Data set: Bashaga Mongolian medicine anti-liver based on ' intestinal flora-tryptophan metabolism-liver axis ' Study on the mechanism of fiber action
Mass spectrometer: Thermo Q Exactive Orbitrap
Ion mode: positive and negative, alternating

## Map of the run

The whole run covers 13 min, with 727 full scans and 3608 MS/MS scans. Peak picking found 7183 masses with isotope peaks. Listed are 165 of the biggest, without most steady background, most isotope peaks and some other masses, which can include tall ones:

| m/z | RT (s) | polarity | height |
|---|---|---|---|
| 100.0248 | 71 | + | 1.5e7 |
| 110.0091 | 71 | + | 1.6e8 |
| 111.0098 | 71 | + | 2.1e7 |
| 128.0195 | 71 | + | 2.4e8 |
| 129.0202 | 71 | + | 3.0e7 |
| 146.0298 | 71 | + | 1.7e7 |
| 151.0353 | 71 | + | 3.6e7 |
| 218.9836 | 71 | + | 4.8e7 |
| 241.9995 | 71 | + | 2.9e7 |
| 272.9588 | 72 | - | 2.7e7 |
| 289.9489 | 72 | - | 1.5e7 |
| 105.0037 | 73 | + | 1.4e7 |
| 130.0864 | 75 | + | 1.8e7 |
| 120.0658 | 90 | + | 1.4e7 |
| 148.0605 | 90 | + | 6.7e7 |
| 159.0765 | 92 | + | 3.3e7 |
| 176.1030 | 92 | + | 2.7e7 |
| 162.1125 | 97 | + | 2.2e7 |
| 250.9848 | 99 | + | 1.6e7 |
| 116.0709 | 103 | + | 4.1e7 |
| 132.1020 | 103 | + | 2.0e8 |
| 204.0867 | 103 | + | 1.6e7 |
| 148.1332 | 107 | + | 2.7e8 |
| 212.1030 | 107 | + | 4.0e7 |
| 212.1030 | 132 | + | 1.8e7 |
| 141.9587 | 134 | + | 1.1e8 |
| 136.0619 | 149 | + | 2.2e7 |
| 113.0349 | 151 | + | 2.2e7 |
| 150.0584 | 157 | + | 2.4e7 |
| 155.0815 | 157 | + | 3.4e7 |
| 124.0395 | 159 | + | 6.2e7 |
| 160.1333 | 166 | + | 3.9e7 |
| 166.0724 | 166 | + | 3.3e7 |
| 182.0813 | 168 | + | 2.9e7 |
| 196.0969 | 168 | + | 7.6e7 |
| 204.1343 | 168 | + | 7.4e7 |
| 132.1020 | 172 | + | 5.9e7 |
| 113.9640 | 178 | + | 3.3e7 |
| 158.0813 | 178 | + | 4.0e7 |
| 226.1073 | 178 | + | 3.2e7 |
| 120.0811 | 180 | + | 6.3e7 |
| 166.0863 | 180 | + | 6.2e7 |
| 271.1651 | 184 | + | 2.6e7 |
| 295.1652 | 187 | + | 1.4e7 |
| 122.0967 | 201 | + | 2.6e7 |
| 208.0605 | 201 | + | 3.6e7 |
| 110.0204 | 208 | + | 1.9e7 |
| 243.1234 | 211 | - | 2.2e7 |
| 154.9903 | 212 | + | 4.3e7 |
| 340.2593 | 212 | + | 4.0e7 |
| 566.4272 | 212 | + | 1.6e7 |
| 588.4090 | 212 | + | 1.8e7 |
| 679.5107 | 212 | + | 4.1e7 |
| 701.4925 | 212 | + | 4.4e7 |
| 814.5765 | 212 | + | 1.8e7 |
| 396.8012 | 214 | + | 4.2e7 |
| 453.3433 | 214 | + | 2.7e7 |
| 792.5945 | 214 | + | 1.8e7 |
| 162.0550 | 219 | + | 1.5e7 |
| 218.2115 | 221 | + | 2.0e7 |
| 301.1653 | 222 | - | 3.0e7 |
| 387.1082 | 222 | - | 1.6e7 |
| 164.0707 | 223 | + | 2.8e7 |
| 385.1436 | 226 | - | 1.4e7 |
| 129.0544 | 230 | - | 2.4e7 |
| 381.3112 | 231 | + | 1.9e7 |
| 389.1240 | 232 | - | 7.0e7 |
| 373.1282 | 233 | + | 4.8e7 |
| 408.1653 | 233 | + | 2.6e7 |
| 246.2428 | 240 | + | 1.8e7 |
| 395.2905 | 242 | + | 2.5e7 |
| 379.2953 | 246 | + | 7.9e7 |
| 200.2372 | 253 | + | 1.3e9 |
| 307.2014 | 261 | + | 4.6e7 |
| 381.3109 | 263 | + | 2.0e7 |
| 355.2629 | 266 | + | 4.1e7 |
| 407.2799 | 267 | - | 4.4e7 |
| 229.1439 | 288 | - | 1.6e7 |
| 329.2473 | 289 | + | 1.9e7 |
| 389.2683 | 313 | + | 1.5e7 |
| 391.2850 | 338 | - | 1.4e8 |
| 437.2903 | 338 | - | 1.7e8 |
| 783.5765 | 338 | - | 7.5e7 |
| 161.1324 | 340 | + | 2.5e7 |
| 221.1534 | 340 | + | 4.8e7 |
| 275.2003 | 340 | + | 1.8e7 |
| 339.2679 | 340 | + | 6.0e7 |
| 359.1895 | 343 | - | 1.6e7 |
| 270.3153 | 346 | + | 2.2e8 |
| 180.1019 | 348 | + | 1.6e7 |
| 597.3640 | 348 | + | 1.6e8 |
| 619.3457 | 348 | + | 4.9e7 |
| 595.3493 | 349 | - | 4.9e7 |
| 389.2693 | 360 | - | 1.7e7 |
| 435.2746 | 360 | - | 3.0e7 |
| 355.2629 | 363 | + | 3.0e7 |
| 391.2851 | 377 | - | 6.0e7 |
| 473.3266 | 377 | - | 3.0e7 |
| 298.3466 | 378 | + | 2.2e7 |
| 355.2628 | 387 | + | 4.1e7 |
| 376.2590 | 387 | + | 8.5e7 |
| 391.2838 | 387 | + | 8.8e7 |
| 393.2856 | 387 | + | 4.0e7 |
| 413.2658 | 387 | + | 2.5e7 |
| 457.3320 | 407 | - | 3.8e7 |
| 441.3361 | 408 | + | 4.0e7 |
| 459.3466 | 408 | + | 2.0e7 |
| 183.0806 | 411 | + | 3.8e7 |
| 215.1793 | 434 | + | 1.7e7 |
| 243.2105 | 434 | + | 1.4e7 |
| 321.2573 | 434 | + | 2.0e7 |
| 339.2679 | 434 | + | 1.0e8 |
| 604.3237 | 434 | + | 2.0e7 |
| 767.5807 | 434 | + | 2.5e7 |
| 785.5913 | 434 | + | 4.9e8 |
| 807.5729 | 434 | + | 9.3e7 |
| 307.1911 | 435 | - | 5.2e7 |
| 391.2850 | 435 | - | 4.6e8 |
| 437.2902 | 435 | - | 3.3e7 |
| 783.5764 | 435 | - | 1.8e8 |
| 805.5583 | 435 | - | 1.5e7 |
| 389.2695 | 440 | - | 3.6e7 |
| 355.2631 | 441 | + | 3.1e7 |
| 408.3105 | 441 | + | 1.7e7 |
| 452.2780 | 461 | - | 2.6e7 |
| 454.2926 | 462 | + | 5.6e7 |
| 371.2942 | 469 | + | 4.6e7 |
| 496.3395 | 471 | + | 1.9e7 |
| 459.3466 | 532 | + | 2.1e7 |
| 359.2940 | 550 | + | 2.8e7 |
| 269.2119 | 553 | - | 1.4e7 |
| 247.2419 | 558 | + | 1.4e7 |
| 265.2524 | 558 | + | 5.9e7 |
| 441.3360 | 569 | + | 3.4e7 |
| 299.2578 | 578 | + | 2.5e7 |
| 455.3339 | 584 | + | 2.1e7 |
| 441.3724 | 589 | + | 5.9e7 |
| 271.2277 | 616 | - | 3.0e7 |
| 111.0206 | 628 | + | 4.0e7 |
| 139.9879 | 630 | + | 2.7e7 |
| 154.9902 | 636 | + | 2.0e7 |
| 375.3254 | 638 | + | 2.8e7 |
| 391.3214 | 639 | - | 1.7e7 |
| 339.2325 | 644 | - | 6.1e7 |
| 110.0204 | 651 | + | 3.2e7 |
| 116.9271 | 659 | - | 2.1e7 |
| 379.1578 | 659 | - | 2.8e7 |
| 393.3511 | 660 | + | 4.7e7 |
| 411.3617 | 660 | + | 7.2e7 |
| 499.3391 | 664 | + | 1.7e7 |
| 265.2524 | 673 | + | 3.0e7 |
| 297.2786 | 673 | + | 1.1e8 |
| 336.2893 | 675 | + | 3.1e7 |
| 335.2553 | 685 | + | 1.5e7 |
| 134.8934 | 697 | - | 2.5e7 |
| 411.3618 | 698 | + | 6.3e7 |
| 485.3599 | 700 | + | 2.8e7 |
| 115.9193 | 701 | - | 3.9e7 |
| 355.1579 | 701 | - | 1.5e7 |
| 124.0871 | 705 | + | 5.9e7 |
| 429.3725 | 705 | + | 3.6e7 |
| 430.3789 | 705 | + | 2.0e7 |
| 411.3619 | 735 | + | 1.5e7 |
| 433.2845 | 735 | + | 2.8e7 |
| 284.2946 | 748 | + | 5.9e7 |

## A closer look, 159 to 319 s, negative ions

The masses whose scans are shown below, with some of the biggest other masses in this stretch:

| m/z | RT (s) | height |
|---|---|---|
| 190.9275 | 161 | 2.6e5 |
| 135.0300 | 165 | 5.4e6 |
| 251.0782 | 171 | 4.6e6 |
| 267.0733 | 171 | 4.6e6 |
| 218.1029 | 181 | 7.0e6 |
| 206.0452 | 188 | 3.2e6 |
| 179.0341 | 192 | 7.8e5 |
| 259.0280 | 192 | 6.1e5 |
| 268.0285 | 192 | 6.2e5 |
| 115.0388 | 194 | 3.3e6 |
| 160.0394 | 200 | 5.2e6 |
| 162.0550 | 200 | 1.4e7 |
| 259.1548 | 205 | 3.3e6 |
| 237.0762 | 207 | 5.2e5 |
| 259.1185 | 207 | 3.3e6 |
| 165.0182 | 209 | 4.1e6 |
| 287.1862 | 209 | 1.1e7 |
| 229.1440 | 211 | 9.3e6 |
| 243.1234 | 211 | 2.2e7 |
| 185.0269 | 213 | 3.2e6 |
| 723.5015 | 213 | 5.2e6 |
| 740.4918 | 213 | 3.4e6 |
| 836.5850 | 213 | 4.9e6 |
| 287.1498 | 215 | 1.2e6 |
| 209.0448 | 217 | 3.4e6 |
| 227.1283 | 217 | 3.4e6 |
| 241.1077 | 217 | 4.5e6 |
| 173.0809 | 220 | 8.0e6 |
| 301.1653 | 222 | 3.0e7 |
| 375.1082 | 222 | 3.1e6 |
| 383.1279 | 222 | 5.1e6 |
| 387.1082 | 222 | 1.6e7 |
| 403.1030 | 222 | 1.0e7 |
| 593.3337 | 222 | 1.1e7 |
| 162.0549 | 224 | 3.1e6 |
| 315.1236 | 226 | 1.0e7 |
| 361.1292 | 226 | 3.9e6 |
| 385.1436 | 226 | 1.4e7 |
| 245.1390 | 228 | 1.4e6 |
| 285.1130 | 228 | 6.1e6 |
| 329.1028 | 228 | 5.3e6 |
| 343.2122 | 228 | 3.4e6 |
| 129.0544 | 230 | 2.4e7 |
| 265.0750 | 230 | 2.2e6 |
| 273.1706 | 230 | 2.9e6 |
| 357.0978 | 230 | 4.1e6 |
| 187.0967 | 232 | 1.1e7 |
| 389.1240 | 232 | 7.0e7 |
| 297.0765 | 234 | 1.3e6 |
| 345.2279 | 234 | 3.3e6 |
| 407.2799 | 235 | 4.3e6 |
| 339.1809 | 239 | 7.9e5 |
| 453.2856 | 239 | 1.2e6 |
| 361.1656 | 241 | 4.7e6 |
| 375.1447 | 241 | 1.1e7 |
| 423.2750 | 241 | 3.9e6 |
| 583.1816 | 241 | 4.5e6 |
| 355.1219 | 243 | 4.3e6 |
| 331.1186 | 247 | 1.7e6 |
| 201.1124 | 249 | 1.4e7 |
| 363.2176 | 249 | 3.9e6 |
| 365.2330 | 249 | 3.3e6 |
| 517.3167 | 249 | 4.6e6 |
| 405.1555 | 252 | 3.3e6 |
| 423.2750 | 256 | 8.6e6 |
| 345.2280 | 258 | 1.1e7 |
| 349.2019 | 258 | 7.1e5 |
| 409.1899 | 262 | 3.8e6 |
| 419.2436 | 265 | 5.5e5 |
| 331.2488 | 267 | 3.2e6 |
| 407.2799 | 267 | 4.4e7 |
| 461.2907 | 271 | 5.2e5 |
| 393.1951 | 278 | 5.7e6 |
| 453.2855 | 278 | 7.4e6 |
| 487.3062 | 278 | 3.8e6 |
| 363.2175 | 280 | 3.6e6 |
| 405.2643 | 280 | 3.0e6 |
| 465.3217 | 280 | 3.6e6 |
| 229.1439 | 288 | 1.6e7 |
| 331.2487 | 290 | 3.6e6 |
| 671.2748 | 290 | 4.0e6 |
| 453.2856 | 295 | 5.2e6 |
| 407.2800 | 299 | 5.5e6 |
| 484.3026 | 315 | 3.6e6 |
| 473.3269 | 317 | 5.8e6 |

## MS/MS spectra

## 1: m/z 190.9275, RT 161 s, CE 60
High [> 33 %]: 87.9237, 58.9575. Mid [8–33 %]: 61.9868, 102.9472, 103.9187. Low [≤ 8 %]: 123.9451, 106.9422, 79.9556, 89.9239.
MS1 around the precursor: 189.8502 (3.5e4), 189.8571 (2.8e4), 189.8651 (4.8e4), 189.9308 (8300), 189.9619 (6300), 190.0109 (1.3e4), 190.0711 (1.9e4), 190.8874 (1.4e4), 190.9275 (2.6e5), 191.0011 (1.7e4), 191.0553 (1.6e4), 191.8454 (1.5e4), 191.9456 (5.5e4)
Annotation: Reads as inorganic or metal-containing ion.

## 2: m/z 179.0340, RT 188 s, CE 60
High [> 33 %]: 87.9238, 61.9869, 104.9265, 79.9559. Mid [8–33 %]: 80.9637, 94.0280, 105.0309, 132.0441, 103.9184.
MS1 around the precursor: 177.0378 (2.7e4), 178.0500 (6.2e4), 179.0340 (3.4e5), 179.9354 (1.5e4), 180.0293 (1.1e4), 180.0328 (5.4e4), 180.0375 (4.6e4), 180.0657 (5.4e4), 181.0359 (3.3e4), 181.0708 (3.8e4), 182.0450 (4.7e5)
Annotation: Reads as inorganic or metal-containing ion.

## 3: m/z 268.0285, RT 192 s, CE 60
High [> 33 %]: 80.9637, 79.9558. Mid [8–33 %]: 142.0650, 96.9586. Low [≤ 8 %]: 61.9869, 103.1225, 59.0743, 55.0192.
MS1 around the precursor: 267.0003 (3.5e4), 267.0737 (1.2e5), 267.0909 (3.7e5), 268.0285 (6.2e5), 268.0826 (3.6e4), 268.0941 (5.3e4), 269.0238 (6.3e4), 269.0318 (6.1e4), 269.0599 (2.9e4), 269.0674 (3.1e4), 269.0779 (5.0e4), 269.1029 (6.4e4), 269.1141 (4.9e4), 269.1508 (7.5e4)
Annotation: Best ion formula, uncertain: C11H10NO5S-.

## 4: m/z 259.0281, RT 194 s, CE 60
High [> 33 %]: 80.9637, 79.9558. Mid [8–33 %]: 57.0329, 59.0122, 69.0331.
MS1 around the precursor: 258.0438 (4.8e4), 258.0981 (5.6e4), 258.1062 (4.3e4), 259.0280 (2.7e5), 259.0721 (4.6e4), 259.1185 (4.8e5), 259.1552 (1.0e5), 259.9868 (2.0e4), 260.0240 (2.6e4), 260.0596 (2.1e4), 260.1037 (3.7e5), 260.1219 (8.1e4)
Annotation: Reads as inorganic or metal-containing ion. The spectrum may be mixed.

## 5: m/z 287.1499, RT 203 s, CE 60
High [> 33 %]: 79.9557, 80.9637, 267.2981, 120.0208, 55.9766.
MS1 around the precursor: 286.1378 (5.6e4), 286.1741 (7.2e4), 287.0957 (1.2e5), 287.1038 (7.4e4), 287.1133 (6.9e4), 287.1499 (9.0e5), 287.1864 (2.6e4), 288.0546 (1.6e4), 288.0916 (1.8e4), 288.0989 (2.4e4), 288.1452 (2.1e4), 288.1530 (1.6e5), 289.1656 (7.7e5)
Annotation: Best ion formula, uncertain: C14H23O6-. Some main peaks are unassigned, so the spectrum may be mixed.

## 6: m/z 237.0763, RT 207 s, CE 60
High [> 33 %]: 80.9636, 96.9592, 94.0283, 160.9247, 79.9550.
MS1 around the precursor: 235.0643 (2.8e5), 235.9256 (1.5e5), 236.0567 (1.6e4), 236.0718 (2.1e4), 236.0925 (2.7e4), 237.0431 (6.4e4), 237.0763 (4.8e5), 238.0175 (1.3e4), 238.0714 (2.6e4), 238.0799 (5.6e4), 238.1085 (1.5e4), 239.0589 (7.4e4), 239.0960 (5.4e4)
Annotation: Best ion formula, uncertain: C12H13O5-. Some main peaks are unassigned, so the spectrum may be mixed.

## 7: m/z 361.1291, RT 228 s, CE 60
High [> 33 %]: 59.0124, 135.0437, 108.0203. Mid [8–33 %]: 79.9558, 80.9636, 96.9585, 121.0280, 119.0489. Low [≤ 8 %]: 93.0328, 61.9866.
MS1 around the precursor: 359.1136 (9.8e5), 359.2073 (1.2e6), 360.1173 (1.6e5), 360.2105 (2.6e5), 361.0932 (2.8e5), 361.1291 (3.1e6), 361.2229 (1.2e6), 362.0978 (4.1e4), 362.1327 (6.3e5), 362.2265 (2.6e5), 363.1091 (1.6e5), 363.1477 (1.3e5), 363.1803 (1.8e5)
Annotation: Best ion formula, uncertain: C19H21O7-. This ion alone may not settle the call.

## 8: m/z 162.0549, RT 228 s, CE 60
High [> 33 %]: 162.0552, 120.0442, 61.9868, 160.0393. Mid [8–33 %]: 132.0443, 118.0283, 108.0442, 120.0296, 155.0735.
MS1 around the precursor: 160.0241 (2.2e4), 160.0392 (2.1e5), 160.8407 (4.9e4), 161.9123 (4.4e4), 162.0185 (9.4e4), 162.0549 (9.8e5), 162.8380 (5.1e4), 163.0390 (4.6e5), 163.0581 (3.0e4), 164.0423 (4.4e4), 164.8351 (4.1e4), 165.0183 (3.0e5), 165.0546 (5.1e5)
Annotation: Losses from the precursor: CH2O to 132.0443, C2H2O to 120.0442. No formula scored well. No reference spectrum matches.

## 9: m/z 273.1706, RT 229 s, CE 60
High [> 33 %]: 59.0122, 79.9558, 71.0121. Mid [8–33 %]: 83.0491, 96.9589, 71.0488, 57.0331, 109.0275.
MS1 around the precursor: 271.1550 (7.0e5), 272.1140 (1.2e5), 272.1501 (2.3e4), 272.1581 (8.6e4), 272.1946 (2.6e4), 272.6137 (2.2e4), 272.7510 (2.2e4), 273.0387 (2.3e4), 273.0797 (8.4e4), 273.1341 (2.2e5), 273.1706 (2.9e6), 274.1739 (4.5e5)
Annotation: The ion is C14H25O5-. This scan alone may not settle the call. Some main peaks are unassigned, so the spectrum may be mixed.

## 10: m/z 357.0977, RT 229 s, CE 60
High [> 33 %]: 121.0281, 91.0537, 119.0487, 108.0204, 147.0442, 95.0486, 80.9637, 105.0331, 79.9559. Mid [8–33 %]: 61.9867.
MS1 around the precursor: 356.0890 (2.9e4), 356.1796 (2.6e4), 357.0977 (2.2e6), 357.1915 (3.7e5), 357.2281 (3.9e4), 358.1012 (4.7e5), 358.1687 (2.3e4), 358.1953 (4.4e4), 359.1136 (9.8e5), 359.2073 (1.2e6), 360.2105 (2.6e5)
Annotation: Best ion formula, uncertain: C19H17O7-. Some main peaks are unassigned, so the spectrum may be mixed.

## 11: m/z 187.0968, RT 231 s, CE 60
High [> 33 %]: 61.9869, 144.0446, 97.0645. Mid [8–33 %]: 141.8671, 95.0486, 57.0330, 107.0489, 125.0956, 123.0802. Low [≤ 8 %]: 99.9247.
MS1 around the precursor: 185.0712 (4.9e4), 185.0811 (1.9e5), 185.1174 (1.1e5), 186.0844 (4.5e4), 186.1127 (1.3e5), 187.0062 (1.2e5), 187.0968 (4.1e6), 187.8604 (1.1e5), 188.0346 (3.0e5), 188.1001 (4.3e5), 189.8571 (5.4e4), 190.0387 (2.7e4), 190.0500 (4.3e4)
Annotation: Best ion formula, uncertain: C9H15O4-. Some main peaks are unassigned, so the spectrum may be mixed.

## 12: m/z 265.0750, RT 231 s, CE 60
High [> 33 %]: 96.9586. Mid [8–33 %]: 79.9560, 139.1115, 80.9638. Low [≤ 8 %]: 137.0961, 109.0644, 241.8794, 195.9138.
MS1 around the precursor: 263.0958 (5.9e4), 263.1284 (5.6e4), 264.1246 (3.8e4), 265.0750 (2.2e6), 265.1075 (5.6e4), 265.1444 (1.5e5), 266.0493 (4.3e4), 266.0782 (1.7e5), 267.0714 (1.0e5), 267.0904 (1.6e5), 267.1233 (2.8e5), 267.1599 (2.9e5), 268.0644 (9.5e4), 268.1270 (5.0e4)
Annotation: Best ion formula, uncertain: C10H17O6S-. This scan alone may not settle the call.

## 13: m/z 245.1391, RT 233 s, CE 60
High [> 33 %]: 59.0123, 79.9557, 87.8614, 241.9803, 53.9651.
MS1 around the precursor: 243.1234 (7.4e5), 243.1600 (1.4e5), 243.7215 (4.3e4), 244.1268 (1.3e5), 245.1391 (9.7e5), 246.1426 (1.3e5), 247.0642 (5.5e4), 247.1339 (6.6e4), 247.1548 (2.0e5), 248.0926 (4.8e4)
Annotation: C12H21O5-; most likely C12H22O5 as [M-H]-. No structure assigned. Some main peaks are unassigned, so the spectrum may be mixed.

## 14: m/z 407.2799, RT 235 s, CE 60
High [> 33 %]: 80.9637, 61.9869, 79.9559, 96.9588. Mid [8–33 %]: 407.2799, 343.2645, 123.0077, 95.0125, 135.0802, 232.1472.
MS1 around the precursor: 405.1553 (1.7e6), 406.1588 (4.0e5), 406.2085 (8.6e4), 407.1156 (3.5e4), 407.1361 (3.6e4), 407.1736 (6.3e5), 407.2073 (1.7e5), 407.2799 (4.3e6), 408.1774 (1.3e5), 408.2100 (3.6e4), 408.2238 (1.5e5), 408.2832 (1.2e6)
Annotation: Best ion formula, uncertain: C24H39O5-. This scan alone may not settle the call. Some main peaks are unassigned, so the spectrum may be mixed.

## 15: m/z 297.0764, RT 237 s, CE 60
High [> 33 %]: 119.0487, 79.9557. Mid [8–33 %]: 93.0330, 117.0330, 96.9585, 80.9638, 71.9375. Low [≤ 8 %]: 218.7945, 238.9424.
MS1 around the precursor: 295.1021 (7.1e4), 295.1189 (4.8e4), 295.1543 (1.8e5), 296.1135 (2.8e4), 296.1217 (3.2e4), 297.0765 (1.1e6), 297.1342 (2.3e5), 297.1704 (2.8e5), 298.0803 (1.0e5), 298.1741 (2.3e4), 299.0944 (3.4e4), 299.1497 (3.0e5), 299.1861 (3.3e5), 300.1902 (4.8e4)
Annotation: Best ion formula, uncertain: C17H13O5-. This ion alone may not settle the call. Some main peaks are unassigned, so the spectrum may be mixed.

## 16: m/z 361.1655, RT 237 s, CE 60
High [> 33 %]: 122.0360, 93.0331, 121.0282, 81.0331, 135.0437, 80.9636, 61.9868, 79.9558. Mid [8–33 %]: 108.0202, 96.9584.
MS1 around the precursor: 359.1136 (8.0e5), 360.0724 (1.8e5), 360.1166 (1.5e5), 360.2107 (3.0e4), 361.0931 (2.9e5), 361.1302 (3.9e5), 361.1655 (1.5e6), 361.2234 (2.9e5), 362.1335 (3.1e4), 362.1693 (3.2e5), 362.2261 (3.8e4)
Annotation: The ion is C20H25O6-. Some main peaks are unassigned, so the spectrum may be mixed.

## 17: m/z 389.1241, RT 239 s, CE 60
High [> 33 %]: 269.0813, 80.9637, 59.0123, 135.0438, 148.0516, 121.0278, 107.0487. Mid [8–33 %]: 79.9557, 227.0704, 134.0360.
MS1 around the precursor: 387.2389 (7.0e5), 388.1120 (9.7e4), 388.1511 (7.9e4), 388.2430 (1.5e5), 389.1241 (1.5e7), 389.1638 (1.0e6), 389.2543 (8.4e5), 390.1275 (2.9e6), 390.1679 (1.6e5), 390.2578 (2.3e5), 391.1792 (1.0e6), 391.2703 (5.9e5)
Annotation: Best ion formula, uncertain: C20H21O8-. This ion alone may not settle the call.

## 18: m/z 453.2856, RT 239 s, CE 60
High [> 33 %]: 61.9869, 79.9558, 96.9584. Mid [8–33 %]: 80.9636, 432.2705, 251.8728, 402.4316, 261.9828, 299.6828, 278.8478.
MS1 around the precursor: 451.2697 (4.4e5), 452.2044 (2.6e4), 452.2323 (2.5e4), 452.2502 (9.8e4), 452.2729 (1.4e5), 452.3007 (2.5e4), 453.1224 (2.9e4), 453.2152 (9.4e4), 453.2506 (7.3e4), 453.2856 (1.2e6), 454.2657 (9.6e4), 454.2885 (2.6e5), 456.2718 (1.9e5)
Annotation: The ion is C25H41O7-. This scan alone may not settle the call. Some main peaks are unassigned, so the spectrum may be mixed.

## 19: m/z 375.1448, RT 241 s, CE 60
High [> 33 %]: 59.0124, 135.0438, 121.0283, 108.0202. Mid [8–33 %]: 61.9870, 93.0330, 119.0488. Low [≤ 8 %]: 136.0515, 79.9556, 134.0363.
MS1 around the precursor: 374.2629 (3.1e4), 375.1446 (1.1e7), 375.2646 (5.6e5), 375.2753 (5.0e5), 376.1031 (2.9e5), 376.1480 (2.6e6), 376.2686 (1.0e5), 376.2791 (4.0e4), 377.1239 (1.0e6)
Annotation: Best ion formula, uncertain: C20H23O7-. This ion alone may not settle the call.

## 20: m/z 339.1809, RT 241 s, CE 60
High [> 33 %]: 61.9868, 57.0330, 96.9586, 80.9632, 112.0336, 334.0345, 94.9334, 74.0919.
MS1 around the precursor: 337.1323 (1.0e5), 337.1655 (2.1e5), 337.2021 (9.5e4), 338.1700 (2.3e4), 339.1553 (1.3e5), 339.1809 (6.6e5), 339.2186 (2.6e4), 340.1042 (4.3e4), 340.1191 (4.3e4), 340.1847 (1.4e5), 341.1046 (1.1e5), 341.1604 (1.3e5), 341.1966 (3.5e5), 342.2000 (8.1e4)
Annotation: Best ion formula, uncertain: C18H27O6-. This ion alone may not settle the call. Some main peaks are unassigned, so the spectrum may be mixed.

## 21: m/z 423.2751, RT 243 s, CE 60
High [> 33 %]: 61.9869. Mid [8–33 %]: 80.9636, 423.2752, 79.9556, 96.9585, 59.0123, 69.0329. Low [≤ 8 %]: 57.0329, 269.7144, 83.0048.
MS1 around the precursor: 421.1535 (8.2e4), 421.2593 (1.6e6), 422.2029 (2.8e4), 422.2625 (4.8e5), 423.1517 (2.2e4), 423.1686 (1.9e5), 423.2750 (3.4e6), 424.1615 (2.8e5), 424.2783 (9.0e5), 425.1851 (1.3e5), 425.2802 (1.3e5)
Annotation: Best ion formula, uncertain: C24H39O6-. This scan alone may not settle the call. Some main peaks are unassigned, so the spectrum may be mixed.

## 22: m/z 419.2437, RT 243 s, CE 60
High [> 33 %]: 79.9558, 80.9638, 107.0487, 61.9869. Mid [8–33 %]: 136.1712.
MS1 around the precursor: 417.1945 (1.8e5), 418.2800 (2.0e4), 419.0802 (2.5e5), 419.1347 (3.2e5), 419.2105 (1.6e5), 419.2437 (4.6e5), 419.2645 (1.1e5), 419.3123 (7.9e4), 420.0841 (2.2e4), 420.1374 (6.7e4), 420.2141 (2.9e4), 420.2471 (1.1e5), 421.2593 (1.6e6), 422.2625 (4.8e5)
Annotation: Best ion formula, uncertain: C24H35O6-. Some main peaks are unassigned, so the spectrum may be mixed. The spectrum may be mixed.

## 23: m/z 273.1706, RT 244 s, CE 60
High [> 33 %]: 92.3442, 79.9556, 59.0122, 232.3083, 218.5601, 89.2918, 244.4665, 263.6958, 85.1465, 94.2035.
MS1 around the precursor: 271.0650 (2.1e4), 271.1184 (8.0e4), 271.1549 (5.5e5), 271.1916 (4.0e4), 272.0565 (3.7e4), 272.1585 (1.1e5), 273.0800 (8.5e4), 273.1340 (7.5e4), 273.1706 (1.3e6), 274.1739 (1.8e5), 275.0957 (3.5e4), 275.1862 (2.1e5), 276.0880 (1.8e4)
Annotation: Best ion formula, uncertain: C14H25O5-. This scan alone may not settle the call. Some main peaks are unassigned, so the spectrum may be mixed.

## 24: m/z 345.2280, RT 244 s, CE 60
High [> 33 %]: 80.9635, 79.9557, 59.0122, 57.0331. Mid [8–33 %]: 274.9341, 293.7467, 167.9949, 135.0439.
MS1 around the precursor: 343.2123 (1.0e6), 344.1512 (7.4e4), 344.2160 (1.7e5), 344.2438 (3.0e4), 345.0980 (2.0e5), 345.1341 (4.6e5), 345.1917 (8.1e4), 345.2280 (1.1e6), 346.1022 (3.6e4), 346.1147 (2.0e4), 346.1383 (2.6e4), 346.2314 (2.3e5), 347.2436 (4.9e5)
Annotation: Best ion formula, uncertain: C18H33O6-. Some main peaks are unassigned, so the spectrum may be mixed.

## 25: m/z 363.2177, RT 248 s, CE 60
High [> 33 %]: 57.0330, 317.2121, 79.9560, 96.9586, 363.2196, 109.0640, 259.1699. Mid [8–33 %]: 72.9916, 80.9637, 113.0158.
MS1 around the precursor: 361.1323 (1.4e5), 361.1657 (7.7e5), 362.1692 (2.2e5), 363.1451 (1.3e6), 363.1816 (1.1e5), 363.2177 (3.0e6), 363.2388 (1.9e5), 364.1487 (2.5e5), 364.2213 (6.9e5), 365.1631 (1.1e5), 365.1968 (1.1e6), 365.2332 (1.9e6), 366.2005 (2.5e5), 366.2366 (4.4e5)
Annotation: Best ion formula, uncertain: C21H31O5-. Some main peaks are unassigned, so the spectrum may be mixed.

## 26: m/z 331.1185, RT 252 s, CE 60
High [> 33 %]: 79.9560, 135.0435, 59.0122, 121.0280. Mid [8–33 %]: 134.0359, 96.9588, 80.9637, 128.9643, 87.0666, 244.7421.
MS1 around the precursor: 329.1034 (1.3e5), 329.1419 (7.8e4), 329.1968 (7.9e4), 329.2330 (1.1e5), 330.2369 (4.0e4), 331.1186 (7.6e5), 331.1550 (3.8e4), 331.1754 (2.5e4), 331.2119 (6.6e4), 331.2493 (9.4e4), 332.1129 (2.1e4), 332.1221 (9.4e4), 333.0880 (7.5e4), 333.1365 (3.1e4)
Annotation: Best ion formula, uncertain: C18H19O6-. This ion alone may not settle the call. Some main peaks are unassigned, so the spectrum may be mixed.

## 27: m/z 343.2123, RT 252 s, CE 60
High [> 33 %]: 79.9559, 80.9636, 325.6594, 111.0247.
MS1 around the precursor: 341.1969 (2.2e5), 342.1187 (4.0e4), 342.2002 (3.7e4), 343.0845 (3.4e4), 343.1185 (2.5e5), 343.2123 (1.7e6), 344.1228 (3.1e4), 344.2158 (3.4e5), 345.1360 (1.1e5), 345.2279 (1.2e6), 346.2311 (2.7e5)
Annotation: Best ion formula, uncertain: C18H31O6-. This scan alone may not settle the call. Some main peaks are unassigned, so the spectrum may be mixed.

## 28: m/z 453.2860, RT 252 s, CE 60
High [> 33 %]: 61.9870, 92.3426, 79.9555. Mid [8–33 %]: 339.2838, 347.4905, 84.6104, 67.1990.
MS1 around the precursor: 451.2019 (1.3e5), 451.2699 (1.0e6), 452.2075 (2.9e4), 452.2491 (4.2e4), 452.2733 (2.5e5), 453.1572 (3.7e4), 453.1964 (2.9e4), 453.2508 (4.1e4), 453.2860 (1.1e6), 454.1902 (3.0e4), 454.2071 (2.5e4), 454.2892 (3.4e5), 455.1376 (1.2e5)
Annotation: Best ion formula, uncertain: C25H41O7-. This scan alone may not settle the call. Some main peaks are unassigned, so the spectrum may be mixed.

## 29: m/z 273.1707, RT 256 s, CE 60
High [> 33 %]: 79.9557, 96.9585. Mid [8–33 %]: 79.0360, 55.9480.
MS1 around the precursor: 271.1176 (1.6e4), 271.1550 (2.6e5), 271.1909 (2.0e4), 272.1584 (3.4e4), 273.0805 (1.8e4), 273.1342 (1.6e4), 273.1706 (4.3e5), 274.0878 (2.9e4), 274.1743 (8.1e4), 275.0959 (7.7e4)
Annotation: Best ion formula, uncertain: C14H25O5-. This scan alone may not settle the call. Some main peaks are unassigned, so the spectrum may be mixed.

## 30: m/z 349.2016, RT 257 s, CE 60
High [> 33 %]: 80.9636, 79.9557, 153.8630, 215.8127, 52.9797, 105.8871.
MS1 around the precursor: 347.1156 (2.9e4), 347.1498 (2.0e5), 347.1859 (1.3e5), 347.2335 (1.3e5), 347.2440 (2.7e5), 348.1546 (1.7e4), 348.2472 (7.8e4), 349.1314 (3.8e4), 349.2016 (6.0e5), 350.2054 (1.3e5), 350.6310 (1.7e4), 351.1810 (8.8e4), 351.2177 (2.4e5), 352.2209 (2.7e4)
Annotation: Best ion formula, uncertain: C20H29O5-. Some main peaks are unassigned, so the spectrum may be mixed.

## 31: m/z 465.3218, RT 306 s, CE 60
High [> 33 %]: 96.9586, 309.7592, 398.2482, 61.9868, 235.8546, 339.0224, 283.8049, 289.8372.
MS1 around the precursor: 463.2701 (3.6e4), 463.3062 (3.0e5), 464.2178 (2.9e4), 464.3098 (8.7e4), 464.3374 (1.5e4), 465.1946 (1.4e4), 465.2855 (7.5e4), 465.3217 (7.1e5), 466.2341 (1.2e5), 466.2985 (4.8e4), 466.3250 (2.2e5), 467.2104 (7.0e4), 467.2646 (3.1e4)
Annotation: Best ion formula, uncertain: C27H45O6-. Some main peaks are unassigned, so the spectrum may be mixed.

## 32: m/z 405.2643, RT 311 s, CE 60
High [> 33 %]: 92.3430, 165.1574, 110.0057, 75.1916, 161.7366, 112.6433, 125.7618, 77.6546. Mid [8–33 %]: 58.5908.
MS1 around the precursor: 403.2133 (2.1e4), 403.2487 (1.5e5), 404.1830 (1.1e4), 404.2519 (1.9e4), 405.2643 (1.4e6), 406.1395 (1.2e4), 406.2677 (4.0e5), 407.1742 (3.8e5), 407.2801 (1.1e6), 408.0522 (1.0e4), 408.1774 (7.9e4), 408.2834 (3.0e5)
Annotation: Best ion formula, uncertain: C24H37O5-. This scan alone may not settle the call. Some main peaks are unassigned, so the spectrum may be mixed.

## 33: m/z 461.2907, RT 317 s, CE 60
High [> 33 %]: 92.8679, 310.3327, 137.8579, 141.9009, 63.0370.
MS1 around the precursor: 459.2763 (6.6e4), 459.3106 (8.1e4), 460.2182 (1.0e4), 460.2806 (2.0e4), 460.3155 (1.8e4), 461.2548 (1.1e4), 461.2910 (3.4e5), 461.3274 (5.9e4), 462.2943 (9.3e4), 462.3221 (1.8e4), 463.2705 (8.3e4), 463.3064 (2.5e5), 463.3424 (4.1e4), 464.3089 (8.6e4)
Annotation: Best ion formula, uncertain: C27H41O6-. Some main peaks are unassigned, so the spectrum may be mixed.

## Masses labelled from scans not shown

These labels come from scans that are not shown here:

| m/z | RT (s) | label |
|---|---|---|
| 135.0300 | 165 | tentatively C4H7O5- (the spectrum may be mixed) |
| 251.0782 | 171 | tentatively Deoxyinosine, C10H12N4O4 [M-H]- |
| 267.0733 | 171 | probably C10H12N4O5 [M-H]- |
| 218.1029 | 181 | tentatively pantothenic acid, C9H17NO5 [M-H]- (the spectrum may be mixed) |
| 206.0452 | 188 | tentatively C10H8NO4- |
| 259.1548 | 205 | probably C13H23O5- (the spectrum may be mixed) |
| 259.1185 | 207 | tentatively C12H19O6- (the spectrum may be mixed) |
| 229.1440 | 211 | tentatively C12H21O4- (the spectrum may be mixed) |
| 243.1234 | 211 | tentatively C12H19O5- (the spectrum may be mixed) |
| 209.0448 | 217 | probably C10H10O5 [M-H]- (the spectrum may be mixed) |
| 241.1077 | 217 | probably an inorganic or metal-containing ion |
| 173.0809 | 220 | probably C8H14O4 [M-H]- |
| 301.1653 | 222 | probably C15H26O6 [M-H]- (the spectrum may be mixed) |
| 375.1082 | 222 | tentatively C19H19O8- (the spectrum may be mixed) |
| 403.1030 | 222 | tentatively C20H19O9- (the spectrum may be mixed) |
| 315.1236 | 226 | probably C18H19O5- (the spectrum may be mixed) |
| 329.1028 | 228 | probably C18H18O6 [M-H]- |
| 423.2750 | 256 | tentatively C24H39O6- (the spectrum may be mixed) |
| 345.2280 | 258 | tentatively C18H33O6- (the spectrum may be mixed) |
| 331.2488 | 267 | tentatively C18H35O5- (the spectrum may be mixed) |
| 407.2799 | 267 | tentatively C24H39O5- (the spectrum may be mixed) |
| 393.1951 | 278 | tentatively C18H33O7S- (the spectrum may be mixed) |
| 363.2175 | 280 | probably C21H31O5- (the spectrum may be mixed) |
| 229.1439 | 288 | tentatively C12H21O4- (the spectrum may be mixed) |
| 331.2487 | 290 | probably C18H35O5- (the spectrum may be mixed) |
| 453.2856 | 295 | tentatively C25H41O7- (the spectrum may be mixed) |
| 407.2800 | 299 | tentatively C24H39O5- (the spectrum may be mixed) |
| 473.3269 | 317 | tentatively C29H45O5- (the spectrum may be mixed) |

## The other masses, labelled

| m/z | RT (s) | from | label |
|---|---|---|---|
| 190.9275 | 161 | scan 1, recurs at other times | probably an inorganic or metal-containing ion (perhaps background, or a peak's tail) |
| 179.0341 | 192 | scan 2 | probably an inorganic or metal-containing ion |
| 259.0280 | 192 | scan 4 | probably an inorganic or metal-containing ion |
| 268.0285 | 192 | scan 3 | tentatively C11H10NO5S- |
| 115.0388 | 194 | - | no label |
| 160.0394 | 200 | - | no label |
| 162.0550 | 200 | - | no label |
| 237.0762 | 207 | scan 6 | tentatively C12H13O5- (the spectrum may be mixed) |
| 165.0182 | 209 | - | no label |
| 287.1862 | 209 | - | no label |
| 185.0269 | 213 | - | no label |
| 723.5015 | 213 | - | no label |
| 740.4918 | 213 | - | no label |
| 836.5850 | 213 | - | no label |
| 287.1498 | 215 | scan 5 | tentatively C14H23O6- (the spectrum may be mixed) |
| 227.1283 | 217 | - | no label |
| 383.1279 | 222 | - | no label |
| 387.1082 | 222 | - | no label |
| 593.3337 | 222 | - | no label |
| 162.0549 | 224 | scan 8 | no label |
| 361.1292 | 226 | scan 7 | tentatively C19H21O7- |
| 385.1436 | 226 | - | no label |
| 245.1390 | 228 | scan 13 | probably C12H22O5 [M-H]- (the spectrum may be mixed) |
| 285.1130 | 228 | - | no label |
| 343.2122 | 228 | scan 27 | tentatively C18H31O6- (the spectrum may be mixed) |
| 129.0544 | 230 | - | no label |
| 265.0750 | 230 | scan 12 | tentatively C10H17O6S- |
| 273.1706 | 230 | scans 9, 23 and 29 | probably C14H25O5- (the spectrum may be mixed) |
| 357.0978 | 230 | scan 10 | tentatively C19H17O7- (the spectrum may be mixed) |
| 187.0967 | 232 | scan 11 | tentatively C9H15O4- (the spectrum may be mixed) |
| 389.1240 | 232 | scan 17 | tentatively C20H21O8- |
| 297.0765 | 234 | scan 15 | tentatively C17H13O5- (the spectrum may be mixed) |
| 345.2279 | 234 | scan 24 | tentatively C18H33O6- (the spectrum may be mixed) |
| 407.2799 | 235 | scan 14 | tentatively C24H39O5- (the spectrum may be mixed) |
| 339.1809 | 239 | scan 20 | tentatively C18H27O6- (the spectrum may be mixed) |
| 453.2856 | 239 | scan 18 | probably C25H41O7- (the spectrum may be mixed) |
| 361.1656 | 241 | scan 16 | probably C20H25O6- (the spectrum may be mixed) |
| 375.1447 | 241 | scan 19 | tentatively C20H23O7- |
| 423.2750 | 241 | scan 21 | tentatively C24H39O6- (the spectrum may be mixed) |
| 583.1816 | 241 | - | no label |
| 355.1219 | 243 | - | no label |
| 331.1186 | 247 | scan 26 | tentatively C18H19O6- (the spectrum may be mixed) |
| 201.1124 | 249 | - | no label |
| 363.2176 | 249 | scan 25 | tentatively C21H31O5- (the spectrum may be mixed) |
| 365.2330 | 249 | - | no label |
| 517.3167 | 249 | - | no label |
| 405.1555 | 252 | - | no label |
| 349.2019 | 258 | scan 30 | tentatively C20H29O5- (the spectrum may be mixed) |
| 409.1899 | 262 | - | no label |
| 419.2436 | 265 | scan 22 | tentatively C24H35O6- (the spectrum may be mixed) |
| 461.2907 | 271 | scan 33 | tentatively C27H41O6- (the spectrum may be mixed) |
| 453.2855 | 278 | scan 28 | tentatively C25H41O7- (the spectrum may be mixed) |
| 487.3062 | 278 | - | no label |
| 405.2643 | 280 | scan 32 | tentatively C24H37O5- (the spectrum may be mixed) |
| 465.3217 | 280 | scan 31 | tentatively C27H45O6- (the spectrum may be mixed) |
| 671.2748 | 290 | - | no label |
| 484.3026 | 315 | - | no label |